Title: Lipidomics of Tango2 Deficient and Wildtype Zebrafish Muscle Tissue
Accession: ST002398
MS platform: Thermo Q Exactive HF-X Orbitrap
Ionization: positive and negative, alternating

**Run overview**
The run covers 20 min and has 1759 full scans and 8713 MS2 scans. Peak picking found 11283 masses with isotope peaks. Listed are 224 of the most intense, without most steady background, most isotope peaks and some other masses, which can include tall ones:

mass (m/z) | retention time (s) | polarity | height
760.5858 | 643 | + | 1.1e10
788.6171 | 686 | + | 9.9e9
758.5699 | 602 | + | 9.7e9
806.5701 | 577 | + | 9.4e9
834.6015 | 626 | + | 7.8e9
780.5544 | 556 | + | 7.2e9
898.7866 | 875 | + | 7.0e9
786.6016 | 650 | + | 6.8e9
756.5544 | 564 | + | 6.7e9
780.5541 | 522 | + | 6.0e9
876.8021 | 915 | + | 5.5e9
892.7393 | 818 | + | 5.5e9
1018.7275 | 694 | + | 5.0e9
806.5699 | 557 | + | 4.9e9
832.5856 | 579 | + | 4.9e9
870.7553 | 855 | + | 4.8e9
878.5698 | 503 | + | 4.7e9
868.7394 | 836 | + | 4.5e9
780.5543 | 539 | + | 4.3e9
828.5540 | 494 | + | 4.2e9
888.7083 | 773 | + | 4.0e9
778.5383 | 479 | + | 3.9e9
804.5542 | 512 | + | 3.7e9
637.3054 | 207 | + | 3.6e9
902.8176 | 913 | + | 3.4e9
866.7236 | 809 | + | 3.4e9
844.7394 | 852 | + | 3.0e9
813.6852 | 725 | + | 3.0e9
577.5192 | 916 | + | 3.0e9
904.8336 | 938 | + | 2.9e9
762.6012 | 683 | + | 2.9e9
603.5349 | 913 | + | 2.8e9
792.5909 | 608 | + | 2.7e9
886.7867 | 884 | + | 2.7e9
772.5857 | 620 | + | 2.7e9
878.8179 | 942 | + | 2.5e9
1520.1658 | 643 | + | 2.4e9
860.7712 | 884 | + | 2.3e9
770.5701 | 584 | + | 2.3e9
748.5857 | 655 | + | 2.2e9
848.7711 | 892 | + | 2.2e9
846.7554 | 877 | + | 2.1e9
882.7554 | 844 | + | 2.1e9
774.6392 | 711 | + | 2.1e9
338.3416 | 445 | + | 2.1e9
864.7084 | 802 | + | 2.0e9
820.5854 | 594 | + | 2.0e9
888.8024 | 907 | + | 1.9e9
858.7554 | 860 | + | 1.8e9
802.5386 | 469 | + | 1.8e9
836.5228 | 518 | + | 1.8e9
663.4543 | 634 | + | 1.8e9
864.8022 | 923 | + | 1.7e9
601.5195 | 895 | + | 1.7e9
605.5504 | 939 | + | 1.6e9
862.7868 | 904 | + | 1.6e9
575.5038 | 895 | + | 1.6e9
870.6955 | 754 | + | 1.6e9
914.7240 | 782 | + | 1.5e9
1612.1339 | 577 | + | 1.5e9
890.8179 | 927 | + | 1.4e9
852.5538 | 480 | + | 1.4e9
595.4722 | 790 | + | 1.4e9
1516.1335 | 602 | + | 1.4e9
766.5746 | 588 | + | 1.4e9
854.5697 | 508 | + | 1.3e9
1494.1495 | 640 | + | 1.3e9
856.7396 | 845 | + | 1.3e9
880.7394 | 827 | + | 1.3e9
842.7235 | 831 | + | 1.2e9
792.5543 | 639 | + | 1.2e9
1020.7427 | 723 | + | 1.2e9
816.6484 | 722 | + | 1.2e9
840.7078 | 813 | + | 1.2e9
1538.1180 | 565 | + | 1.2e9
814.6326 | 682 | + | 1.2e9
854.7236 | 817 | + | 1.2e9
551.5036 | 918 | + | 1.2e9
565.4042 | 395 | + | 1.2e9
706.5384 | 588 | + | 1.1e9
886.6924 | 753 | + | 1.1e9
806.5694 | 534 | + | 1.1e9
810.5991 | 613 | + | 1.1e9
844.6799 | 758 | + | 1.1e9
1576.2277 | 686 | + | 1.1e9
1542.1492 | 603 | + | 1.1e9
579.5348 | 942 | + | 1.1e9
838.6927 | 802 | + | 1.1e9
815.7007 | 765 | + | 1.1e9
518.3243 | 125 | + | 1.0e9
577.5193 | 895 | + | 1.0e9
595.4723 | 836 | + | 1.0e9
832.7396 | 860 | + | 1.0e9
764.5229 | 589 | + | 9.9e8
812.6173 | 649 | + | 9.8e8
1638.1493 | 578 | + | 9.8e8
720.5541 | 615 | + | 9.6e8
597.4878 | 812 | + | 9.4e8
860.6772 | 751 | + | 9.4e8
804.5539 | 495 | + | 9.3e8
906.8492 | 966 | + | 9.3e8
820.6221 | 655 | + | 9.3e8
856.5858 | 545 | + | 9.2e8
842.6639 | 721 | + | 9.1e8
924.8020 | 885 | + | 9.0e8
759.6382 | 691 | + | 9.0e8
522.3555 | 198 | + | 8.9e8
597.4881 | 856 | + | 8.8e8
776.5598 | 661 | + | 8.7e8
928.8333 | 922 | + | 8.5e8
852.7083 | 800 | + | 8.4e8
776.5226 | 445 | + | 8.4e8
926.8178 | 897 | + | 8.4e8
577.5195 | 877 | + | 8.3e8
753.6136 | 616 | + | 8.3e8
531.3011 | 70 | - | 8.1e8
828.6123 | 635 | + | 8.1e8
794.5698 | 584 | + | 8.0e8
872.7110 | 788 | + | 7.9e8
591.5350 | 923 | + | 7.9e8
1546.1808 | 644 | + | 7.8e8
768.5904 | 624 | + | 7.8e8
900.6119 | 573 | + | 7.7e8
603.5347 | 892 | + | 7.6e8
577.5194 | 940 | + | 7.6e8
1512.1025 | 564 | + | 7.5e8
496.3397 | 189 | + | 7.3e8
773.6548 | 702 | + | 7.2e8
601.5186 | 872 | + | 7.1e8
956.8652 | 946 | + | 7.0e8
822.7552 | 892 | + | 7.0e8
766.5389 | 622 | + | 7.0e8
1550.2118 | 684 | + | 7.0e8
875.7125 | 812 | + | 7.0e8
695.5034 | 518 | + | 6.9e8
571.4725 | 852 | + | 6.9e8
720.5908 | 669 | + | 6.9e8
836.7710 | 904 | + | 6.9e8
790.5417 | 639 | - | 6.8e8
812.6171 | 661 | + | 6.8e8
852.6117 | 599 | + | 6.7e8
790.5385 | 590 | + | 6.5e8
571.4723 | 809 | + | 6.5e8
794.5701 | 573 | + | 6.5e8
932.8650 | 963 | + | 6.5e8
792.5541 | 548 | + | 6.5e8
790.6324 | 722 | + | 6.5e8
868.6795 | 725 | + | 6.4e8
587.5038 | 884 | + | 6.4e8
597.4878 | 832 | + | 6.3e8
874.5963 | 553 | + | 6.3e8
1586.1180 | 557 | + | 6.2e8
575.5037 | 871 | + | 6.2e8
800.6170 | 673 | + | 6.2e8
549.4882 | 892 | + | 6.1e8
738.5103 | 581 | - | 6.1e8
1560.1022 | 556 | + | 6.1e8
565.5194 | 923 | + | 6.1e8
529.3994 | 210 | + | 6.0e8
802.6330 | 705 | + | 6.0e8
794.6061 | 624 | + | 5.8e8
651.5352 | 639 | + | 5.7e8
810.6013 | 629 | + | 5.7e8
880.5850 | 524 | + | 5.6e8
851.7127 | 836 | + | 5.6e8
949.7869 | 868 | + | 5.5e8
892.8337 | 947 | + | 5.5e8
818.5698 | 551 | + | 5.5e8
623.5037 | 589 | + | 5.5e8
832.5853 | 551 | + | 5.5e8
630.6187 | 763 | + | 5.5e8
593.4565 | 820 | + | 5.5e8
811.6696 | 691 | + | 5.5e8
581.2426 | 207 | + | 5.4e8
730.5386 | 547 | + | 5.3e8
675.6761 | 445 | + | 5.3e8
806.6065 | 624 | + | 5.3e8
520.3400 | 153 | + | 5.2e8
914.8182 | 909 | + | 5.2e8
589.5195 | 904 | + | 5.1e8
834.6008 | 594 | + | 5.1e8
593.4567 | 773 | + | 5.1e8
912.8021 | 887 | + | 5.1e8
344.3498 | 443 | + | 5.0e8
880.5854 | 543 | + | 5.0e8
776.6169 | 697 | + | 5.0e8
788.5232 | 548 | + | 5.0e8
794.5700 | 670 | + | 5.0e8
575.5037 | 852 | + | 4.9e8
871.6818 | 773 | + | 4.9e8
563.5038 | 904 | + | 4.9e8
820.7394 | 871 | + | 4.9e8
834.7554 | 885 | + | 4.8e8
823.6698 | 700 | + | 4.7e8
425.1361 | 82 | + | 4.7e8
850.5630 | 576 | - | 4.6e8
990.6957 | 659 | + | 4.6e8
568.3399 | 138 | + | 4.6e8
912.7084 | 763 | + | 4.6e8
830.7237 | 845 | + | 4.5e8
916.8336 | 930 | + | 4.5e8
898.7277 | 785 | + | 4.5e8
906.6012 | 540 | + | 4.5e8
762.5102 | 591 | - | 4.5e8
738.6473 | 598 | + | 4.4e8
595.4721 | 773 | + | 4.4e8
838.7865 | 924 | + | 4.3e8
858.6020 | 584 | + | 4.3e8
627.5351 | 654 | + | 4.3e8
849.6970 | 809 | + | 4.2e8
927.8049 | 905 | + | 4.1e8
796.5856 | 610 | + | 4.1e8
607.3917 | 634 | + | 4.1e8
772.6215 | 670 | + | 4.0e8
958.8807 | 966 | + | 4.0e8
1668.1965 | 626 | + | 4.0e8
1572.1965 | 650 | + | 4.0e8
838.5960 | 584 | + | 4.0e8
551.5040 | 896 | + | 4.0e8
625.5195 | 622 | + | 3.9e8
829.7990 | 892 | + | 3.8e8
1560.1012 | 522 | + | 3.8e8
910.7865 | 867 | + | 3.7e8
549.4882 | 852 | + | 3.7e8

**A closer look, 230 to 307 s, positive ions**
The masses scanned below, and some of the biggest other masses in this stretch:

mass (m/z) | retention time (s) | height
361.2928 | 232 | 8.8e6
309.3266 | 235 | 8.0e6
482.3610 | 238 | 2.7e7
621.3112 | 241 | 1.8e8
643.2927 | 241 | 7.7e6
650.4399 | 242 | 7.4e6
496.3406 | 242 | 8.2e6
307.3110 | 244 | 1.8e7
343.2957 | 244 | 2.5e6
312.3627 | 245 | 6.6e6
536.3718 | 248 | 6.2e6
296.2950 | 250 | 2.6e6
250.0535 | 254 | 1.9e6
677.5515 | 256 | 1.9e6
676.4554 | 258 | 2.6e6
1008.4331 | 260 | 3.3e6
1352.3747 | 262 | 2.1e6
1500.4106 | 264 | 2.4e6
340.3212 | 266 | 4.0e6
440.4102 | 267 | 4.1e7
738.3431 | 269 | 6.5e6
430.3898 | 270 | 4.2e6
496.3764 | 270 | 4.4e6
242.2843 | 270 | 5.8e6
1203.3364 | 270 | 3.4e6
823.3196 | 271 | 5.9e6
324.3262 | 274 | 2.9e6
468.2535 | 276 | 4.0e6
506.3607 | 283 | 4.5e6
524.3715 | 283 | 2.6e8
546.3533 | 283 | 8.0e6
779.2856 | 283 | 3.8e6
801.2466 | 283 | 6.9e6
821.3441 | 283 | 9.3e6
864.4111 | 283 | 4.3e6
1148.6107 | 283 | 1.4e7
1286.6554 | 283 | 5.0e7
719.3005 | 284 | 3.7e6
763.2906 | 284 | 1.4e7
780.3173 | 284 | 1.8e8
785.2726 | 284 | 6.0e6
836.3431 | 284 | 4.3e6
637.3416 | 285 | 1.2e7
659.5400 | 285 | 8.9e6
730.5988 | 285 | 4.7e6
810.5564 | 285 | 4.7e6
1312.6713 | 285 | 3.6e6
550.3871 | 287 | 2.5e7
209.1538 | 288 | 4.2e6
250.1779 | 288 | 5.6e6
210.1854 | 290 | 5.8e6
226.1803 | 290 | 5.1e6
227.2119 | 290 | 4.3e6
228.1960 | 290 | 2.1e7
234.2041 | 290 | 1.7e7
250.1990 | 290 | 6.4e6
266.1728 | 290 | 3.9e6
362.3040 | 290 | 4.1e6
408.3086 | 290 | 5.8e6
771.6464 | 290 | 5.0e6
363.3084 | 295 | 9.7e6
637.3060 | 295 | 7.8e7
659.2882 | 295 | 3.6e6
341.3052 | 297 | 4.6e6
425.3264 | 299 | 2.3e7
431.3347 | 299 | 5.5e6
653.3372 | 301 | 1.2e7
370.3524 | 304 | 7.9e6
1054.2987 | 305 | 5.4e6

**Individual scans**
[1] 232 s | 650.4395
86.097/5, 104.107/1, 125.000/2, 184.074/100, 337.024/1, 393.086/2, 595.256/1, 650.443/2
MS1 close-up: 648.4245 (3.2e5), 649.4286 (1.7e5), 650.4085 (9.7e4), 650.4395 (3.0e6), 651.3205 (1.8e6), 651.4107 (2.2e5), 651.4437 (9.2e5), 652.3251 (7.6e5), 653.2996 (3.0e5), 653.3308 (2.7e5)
A weak lead: PC 25:1;O, C33H65NO9P, [M]+. (p = 0.69).
Peak formulas, by exact mass:
- m/z 86.097 C5H12N+
- m/z 184.074 C5H15NO4P+
- m/z 650.443 C33H65NO9P+ (precursor)

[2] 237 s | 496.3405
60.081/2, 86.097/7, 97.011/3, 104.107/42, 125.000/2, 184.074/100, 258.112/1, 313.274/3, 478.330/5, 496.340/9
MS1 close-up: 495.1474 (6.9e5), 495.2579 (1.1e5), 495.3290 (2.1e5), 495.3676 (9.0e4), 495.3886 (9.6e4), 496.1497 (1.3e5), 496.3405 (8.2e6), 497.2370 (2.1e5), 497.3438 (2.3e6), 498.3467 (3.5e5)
[M+H]+ of LPC 16:0, C24H50NO7P (rule-based lipid annotation).
Peak formulas, by exact mass:
- m/z 86.097 C5H12N+
- m/z 104.107 C5H14NO+
- m/z 184.074 C5H15NO4P+
- m/z 478.330 C24H49NO6P+ loss of H2O
- m/z 496.340 C24H51NO7P+ (precursor)

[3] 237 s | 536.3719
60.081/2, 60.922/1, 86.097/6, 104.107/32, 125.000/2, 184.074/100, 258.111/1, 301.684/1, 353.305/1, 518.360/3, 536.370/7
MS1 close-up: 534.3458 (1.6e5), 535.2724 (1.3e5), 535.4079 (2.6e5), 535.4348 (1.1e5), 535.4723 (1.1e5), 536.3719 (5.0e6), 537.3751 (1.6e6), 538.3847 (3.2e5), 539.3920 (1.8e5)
Level 3: LPC 19:1 | C27H54NO7P | [M+H]+.
Peak formulas, by exact mass:
- m/z 86.097 C5H12N+
- m/z 104.107 C5H14NO+
- m/z 184.074 C5H15NO4P+
- m/z 536.370 C27H55NO7P+ (precursor)

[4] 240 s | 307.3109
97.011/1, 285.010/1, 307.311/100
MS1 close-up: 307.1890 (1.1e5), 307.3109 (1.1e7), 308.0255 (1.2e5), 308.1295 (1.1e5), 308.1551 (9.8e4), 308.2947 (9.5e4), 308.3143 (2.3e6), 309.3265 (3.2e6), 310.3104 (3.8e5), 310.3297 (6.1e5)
Reads as siloxane background ion. (p = 0.95)

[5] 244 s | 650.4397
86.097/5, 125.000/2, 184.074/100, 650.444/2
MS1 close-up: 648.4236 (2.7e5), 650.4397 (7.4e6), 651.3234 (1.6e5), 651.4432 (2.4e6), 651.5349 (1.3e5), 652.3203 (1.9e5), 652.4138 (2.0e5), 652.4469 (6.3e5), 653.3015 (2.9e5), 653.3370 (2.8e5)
Ion formula probably C33H65NO9P+. (p = 0.80). Likely class: Glycerophospholipids.
Peak formulas, by exact mass:
- m/z 86.097 C5H12N+
- m/z 184.074 C5H15NO4P+
- m/z 650.444 C33H65NO9P+ (precursor)

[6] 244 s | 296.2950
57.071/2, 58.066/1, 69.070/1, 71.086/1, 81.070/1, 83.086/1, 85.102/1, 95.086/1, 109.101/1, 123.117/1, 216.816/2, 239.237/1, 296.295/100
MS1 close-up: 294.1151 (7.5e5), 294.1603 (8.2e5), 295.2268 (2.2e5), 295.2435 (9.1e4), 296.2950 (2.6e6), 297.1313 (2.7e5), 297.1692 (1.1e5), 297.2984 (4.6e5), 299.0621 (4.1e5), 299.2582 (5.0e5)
The ion is C19H38NO+. (p = 0.95).
Peak formulas, by exact mass:
- m/z 57.071 C4H9+
- m/z 58.066 C3H8N+
- m/z 69.070 C5H9+
- m/z 71.086 C5H11+
- m/z 81.070 C6H9+
- m/z 83.086 C6H11+
- m/z 85.102 C6H13+
- m/z 95.086 C7H11+
- m/z 109.101 C8H13+
- m/z 123.117 C9H15+
- m/z 239.237 C16H31O+ loss of C3H7N
- m/z 296.295 C19H38NO+ (precursor)

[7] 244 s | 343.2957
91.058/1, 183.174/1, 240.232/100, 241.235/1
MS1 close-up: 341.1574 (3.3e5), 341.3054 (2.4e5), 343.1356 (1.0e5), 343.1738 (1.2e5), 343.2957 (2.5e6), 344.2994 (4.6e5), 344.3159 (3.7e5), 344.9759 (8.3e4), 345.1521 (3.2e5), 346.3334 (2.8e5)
The ion is C19H39N2O3+. (p = 1.00). Likely class: Carboxylic acids and derivatives.
Peak formulas, by exact mass:
- m/z 240.232 C15H30NO+

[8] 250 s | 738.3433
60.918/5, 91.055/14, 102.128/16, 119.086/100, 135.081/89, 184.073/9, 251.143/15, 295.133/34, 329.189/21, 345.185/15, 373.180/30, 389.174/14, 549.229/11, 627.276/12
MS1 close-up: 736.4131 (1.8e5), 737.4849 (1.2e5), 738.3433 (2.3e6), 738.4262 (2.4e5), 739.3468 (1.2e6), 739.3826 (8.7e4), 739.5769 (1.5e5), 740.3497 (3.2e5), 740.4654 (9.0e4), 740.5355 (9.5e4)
Ion C47H48NO7+, likely [M+NH4]+ of C47H44O7; structure open. (p = 0.73). Likely class: Benzene and substituted derivatives.
Chance of each structure for C47H44O7 [M+NH4]+:
- CC(C)(c1ccccc1)c1ccc(OC(=O)Oc2ccc(C(C)(C)c3ccc(OC(=O)Oc4ccc(C(C)(C)c5ccc(O)cc5)cc4)cc3)cc2)cc1 (in silico): 0.12
- none of these: 0.88
Peak formulas, by exact mass:
- m/z 91.055 C7H7+
- m/z 119.086 C9H11+
- m/z 135.081 C9H11O+
- m/z 251.143 C18H19O+
- m/z 295.133 C19H19O3+
- m/z 345.185 C24H25O2+
- m/z 373.180 C25H25O3+
- m/z 549.229 C35H33O6+
- m/z 627.276 C41H39O6+

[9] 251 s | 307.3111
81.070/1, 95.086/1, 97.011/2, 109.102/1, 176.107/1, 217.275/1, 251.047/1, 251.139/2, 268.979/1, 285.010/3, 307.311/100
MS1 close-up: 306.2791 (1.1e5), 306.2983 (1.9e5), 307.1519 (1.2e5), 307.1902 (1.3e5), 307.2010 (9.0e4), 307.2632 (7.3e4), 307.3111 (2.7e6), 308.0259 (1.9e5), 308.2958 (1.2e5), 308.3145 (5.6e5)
Reads as siloxane background ion. A better scan would help confirm this. (p = 0.93)

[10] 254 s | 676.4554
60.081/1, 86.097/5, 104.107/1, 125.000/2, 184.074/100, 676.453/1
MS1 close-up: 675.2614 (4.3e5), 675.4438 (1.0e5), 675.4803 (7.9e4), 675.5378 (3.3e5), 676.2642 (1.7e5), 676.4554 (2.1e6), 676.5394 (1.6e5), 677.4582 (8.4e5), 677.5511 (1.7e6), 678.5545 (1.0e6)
Ion formula probably C35H67NO9P+.
Peak formulas, by exact mass:
- m/z 86.097 C5H12N+
- m/z 184.074 C5H15NO4P+
- m/z 676.453 C35H67NO9P+ (precursor)

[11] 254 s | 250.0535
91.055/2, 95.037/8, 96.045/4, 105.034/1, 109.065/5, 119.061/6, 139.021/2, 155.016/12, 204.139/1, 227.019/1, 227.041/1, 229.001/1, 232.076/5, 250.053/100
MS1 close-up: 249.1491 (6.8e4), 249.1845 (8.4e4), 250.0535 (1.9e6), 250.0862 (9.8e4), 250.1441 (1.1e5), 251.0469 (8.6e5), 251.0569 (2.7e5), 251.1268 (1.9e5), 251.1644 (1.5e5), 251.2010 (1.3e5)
By mass alone: 109.065 C7H9O+, 96.045 C5H6NO+, 91.055 C7H7+. Often a marker: 91.055 (benzyl or tropylium); isomers are possible.

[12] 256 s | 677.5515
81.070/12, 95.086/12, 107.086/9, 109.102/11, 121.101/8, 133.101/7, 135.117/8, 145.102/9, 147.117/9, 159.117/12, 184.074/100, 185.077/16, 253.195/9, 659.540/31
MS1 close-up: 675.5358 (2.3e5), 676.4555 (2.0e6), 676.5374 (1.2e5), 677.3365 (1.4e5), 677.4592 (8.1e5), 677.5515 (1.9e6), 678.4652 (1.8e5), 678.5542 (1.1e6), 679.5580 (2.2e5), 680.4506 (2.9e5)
By mass alone: 159.117 C12H15+, 147.117 C11H15+, 145.102 C11H13+, 135.117 C10H15+, 133.101 C10H13+, 121.101 C9H13+, 109.102 C8H13+, 107.086 C8H11+, 95.086 C7H11+, 81.070 C6H9+.

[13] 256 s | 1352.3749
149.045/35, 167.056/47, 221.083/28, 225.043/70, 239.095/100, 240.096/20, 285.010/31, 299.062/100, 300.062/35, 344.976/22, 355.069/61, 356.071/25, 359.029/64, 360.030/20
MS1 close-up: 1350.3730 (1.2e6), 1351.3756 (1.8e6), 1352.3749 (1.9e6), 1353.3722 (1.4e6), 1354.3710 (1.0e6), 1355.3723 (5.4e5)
Reads as siloxane background ion. (p = 0.95)

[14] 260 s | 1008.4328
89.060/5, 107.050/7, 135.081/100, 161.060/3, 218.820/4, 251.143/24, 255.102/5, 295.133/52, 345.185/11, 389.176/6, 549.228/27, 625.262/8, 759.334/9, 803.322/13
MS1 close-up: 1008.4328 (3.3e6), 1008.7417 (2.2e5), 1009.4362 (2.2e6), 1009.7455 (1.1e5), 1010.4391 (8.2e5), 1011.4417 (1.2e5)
Tentatively CC(C)(c1ccc(O)cc1)c1ccc(OC(=O)Oc2ccc(C(C)(C)c3ccc(OC(=O)Oc4ccc(C(C)(C)c5ccc(OC(=O)Oc6ccc(C(C)(C)c7ccc(O)cc7)cc6)cc5)cc4)cc3)cc2)cc1 (C63H58O11, [M+NH4]+). (p = 0.64).
Chance of each structure for C63H58O11 [M+NH4]+:
- CC(C)(c1ccc(O)cc1)c1ccc(OC(=O)Oc2ccc(C(C)(C)c3ccc(OC(=O)Oc4ccc(C(C)(C)c5ccc(OC(=O)Oc6ccc(C(C)(C)c7ccc(O)cc7)cc6)cc5)cc4)cc3)cc2)cc1: 0.64
- none of these: 0.36
Peak formulas, by exact mass:
- m/z 107.050 C7H7O+
- m/z 135.081 C9H11O+
- m/z 251.143 C18H19O+
- m/z 255.102 C16H15O3+
- m/z 295.133 C19H19O3+
- m/z 345.185 C24H25O2+
- m/z 389.176 C25H25O4+
- m/z 625.262 C41H37O6+
- m/z 759.334 C50H47O7+
- m/z 803.322 C51H47O9+

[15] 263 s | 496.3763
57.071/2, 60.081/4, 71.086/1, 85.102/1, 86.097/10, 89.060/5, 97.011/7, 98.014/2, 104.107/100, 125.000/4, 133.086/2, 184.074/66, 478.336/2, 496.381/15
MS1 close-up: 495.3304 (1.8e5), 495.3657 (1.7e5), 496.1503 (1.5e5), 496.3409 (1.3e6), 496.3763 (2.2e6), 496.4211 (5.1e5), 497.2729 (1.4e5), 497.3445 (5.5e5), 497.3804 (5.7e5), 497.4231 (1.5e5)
Likely the lipid LPC O-17:0 (C25H54NO6P, [M+H]+). (p = 0.79).
Peak formulas, by exact mass:
- m/z 86.097 C5H12N+
- m/z 104.107 C5H14NO+
- m/z 125.000 C2H6O4P+
- m/z 184.074 C5H15NO4P+
- m/z 496.381 C25H55NO6P+ (precursor)

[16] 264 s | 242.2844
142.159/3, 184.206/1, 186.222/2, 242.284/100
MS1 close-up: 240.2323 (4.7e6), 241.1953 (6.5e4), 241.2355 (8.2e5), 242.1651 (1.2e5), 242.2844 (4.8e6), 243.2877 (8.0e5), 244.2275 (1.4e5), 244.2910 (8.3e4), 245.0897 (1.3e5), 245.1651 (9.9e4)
Tentatively Tetrabutylammonium, CCCC[N+](CCCC)(CCCC)CCCC (C16H36N, [M]+). (p = 0.54). Likely class: Organonitrogen compounds.
Chance of each structure for C16H36N [M]+:
- Tetrabutylammonium, CCCC[N+](CCCC)(CCCC)CCCC: 0.54
- none of these: 0.46
Peak formulas, by exact mass:
- m/z 142.159 C9H20N+
- m/z 184.206 C12H26N+ loss of C4H10
- m/z 186.222 C12H28N+ loss of C4H8
- m/z 242.284 C16H36N+ (precursor)

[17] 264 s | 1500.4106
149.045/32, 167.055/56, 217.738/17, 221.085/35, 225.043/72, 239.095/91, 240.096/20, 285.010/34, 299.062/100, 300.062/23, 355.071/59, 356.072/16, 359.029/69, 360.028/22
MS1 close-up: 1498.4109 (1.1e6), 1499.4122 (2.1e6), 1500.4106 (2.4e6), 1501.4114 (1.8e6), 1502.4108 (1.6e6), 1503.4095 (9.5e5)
Reads as siloxane background ion. (p = 0.95)

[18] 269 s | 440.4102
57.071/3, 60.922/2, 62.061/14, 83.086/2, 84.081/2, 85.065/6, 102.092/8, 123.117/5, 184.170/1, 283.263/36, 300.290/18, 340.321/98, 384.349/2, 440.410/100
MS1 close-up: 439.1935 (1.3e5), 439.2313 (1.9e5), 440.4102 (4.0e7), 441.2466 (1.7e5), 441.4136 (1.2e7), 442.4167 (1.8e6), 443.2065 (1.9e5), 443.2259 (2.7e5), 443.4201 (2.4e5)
The ion is C27H54NO3+. (p = 0.99). Likely class: Fatty Acyls.
Peak formulas, by exact mass:
- m/z 62.061 C2H8NO+
- m/z 85.065 C5H9O+
- m/z 102.092 C5H12NO+
- m/z 123.117 C9H15+
- m/z 283.263 C18H35O2+
- m/z 300.290 C18H38NO2+
- m/z 340.321 C21H42NO2+
- m/z 440.410 C27H54NO3+ (precursor)

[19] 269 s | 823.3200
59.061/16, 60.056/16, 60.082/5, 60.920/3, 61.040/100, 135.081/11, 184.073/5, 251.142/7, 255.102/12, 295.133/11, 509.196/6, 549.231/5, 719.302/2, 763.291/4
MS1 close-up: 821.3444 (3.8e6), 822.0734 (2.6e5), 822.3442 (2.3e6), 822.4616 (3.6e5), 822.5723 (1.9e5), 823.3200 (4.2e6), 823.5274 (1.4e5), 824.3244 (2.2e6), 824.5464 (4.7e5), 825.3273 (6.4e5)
By mass alone: 135.081 C9H11O+, 59.061 C2H7N2+.

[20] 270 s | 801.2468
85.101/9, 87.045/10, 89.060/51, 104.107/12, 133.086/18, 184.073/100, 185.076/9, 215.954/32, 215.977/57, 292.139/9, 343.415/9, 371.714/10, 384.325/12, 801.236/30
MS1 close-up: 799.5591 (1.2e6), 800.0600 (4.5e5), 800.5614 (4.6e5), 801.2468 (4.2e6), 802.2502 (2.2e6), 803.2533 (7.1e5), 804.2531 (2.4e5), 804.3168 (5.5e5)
By mass alone: 133.086 C6H13O3+, 104.107 C5H14NO+, 89.060 C4H9O2+, 87.045 C4H7O2+, 85.101 C6H13+. Often a marker: 133.086 (polyethylene glycol unit), 89.060 (polyethylene glycol unit); isomers are possible.

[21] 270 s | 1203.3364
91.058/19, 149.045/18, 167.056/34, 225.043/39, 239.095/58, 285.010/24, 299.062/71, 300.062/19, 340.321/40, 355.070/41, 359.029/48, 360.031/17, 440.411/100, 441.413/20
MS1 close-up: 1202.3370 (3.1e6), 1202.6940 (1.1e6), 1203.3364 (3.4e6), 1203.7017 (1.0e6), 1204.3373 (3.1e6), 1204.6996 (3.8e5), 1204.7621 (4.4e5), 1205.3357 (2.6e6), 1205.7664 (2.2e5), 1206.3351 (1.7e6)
Reads as siloxane background ion. (p = 0.95)

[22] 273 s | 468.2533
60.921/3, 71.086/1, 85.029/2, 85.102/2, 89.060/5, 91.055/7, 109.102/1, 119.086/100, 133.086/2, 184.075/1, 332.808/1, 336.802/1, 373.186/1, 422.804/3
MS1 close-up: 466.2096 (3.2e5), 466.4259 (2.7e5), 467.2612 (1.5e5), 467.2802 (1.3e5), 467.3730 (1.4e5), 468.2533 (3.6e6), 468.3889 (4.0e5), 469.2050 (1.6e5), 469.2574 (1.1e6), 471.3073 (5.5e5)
Formula candidates: C31H34NO3+, score 0.75; C23H38N3O5S+, score 0.11. Top candidate: [M+H]+ of C31H33NO3. If C31H34NO3+: fragments: 119.086 C9H11+, 91.055 C7H7+.

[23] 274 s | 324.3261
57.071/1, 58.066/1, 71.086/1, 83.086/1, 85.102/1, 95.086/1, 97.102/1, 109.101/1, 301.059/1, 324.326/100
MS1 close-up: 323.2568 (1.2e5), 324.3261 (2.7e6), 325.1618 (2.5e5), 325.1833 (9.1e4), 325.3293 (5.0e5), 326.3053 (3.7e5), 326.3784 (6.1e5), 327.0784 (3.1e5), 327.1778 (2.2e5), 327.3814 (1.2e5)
Ion formula probably C21H42NO+. (p = 0.58).
Peak formulas, by exact mass:
- m/z 57.071 C4H9+
- m/z 58.066 C3H8N+
- m/z 71.086 C5H11+
- m/z 83.086 C6H11+
- m/z 85.102 C6H13+
- m/z 95.086 C7H11+
- m/z 97.102 C7H13+
- m/z 109.101 C8H13+
- m/z 324.326 C21H42NO+ (precursor)

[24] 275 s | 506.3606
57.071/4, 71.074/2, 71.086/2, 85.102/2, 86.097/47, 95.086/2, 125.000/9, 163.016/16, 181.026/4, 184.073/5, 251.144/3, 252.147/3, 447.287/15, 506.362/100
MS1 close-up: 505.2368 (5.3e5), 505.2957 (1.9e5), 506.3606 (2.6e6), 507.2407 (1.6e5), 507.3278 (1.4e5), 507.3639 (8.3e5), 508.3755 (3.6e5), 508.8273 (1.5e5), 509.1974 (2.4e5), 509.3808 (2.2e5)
The ion is C26H53NO6P+. (p = 1.00). Likely class: Glycerophospholipids.
Peak formulas, by exact mass:
- m/z 57.071 C4H9+
- m/z 71.086 C5H11+
- m/z 85.102 C6H13+
- m/z 86.097 C5H12N+
- m/z 125.000 C2H6O4P+
- m/z 163.016 C5H8O4P+
- m/z 181.026 C5H10O5P+
- m/z 184.073 C5H15NO4P+
- m/z 251.144 C18H19O+
- m/z 447.287 C23H44O6P+ loss of C3H9N
- m/z 506.362 C26H53NO6P+ (precursor)

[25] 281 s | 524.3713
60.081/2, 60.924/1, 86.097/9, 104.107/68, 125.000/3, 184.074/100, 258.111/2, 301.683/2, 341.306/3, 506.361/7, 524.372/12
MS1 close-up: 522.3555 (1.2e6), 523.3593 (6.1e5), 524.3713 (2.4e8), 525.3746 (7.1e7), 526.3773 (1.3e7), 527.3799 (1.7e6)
Level 3: LPC 18:0 | C26H54NO7P | [M+H]+.
Peak formulas, by exact mass:
- m/z 86.097 C5H12N+
- m/z 104.107 C5H14NO+
- m/z 184.074 C5H15NO4P+
- m/z 506.361 C26H53NO6P+ loss of H2O
- m/z 524.372 C26H55NO7P+ (precursor)

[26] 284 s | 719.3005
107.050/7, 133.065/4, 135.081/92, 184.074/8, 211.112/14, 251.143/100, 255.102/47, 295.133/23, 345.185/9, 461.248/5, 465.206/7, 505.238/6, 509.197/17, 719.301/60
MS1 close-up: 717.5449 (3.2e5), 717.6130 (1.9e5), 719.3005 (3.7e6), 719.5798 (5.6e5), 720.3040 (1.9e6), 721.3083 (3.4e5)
By mass alone: 107.050 C7H7O+. Formula candidates: C47H43O7+, score 0.22.

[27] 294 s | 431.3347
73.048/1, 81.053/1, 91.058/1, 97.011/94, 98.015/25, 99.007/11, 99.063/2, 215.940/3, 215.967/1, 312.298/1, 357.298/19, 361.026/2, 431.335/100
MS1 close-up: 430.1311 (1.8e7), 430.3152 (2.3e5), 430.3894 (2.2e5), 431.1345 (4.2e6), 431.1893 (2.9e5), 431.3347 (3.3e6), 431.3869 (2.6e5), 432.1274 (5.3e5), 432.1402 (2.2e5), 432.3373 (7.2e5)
Formula candidates: C28H47OS+, score 0.17. The spectrum may be mixed.

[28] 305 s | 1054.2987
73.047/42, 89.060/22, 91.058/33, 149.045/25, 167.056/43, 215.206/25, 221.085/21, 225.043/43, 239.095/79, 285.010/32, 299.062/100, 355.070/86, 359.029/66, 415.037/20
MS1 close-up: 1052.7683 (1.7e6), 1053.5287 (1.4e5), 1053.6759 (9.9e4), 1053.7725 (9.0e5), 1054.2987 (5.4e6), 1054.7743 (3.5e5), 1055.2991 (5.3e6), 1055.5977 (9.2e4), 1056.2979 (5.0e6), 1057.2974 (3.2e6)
By mass alone: 149.045 C5H9O5+, 89.060 C4H9O2+. Often a marker: 89.060 (polyethylene glycol unit); isomers are possible.

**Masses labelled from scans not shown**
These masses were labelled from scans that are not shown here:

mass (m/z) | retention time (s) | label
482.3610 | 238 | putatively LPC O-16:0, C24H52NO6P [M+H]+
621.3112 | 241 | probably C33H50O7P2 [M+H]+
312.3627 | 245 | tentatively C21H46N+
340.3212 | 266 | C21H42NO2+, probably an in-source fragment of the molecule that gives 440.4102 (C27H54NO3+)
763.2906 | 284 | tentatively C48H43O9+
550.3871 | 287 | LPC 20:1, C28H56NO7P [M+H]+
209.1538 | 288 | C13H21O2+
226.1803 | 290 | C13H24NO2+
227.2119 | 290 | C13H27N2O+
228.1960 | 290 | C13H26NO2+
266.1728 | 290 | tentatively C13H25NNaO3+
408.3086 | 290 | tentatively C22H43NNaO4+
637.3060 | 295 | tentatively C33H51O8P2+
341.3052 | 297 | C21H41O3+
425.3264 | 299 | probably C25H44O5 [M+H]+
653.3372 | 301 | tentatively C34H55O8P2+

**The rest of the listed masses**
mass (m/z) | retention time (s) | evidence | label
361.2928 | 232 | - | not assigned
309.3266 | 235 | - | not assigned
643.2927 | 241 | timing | probably [M+Na]+ of the molecule that gives 621.3112 (C33H50O7P2)
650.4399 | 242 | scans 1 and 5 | tentatively PC 25:1;O, C33H65NO9P [M]+
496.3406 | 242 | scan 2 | LPC 16:0, C24H50NO7P [M+H]+
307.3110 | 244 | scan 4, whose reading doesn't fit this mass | not assigned
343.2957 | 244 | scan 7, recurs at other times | C19H39N2O3+ (perhaps background, or a peak's tail)
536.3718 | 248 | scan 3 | LPC 19:1, C27H54NO7P [M+H]+
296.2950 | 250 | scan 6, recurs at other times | C19H38NO+ (perhaps background, or a peak's tail)
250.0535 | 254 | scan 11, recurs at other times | not assigned (perhaps background, or a peak's tail)
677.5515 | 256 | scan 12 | not assigned
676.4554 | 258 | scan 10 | tentatively C35H67NO9P+
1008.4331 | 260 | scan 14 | tentatively CC(C)(c1ccc(O)cc1)c1ccc(OC(=O)Oc2ccc(C(C)(C)c3ccc(OC(=O)Oc4ccc(C(C)(C)c5ccc(OC(=O)Oc6ccc(C(C)(C)c7ccc(O)cc7)cc6)cc5)cc4)cc3)cc2)cc1, C63H58O11 [M+NH4]+
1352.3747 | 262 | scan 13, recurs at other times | probably a siloxane background ion (perhaps background, or a peak's tail)
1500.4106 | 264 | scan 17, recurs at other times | probably a siloxane background ion (perhaps background, or a peak's tail)
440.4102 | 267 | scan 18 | C27H54NO3+
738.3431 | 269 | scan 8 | probably C47H44O7 [M+NH4]+
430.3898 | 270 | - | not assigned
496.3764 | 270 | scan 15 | likely LPC O-17:0, C25H54NO6P [M+H]+
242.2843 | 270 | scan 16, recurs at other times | tentatively Tetrabutylammonium, C16H36N [M]+, usually a lab contaminant (perhaps background, or a peak's tail)
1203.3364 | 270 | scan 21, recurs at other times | probably a siloxane background ion (perhaps background, or a peak's tail)
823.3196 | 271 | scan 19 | not assigned
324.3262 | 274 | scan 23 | tentatively C21H42NO+
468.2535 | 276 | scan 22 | not assigned
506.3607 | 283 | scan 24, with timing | probably [M+H-H2O]+ of the molecule that gives 524.3715 (LPC 18:0)
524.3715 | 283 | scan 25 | LPC 18:0, C26H54NO7P [M+H]+
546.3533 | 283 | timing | probably [M+Na]+ of the molecule that gives 524.3715 (LPC 18:0)
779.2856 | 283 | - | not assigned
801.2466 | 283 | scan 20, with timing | probably [M+K]+ of the molecule that gives 763.2906 (tentatively C48H42O9)
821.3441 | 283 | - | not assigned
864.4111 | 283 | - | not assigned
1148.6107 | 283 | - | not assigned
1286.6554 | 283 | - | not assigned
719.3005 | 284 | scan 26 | not assigned
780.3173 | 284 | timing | probably [M+NH4]+ of the molecule that gives 763.2906 (tentatively C48H42O9)
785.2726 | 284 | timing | probably [M+Na]+ of the molecule that gives 763.2906 (tentatively C48H42O9)
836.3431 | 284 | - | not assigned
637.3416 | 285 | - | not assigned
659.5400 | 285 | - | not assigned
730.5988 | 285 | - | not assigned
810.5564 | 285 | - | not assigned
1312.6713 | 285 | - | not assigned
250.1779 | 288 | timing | probably [M+Na]+ of the molecule that gives 228.1960 (C13H25NO2)
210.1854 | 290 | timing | probably [M+H-H2O]+ of the molecule that gives 228.1960 (C13H25NO2)
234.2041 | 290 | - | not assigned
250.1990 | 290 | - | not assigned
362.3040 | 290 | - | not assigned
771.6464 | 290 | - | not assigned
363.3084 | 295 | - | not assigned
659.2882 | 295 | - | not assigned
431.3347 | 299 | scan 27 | not assigned
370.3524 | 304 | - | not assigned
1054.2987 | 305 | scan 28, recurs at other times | not assigned (perhaps background, or a peak's tail)

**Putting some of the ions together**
- At 241 s, 2 masses probably come from one molecule, C33H50O7P2: 621.3112 [M+H]+ and 643.2927 [M+Na]+.
- At 283 s, 3 masses probably come from one molecule, LPC 18:0 (C26H54NO7P): 524.3715 [M+H]+, 546.3533 [M+Na]+ and 506.3607 [M+H-H2O]+.
- At 284 s, 4 masses probably come from one molecule, C48H42O9: 763.2906 [M+H]+, 785.2726 [M+Na]+, 780.3173 [M+NH4]+ and 801.2466 [M+K]+.
- At 290 s, 3 masses probably come from one molecule, C13H25NO2: 228.1960 [M+H]+, 250.1779 [M+Na]+ and 210.1854 [M+H-H2O]+.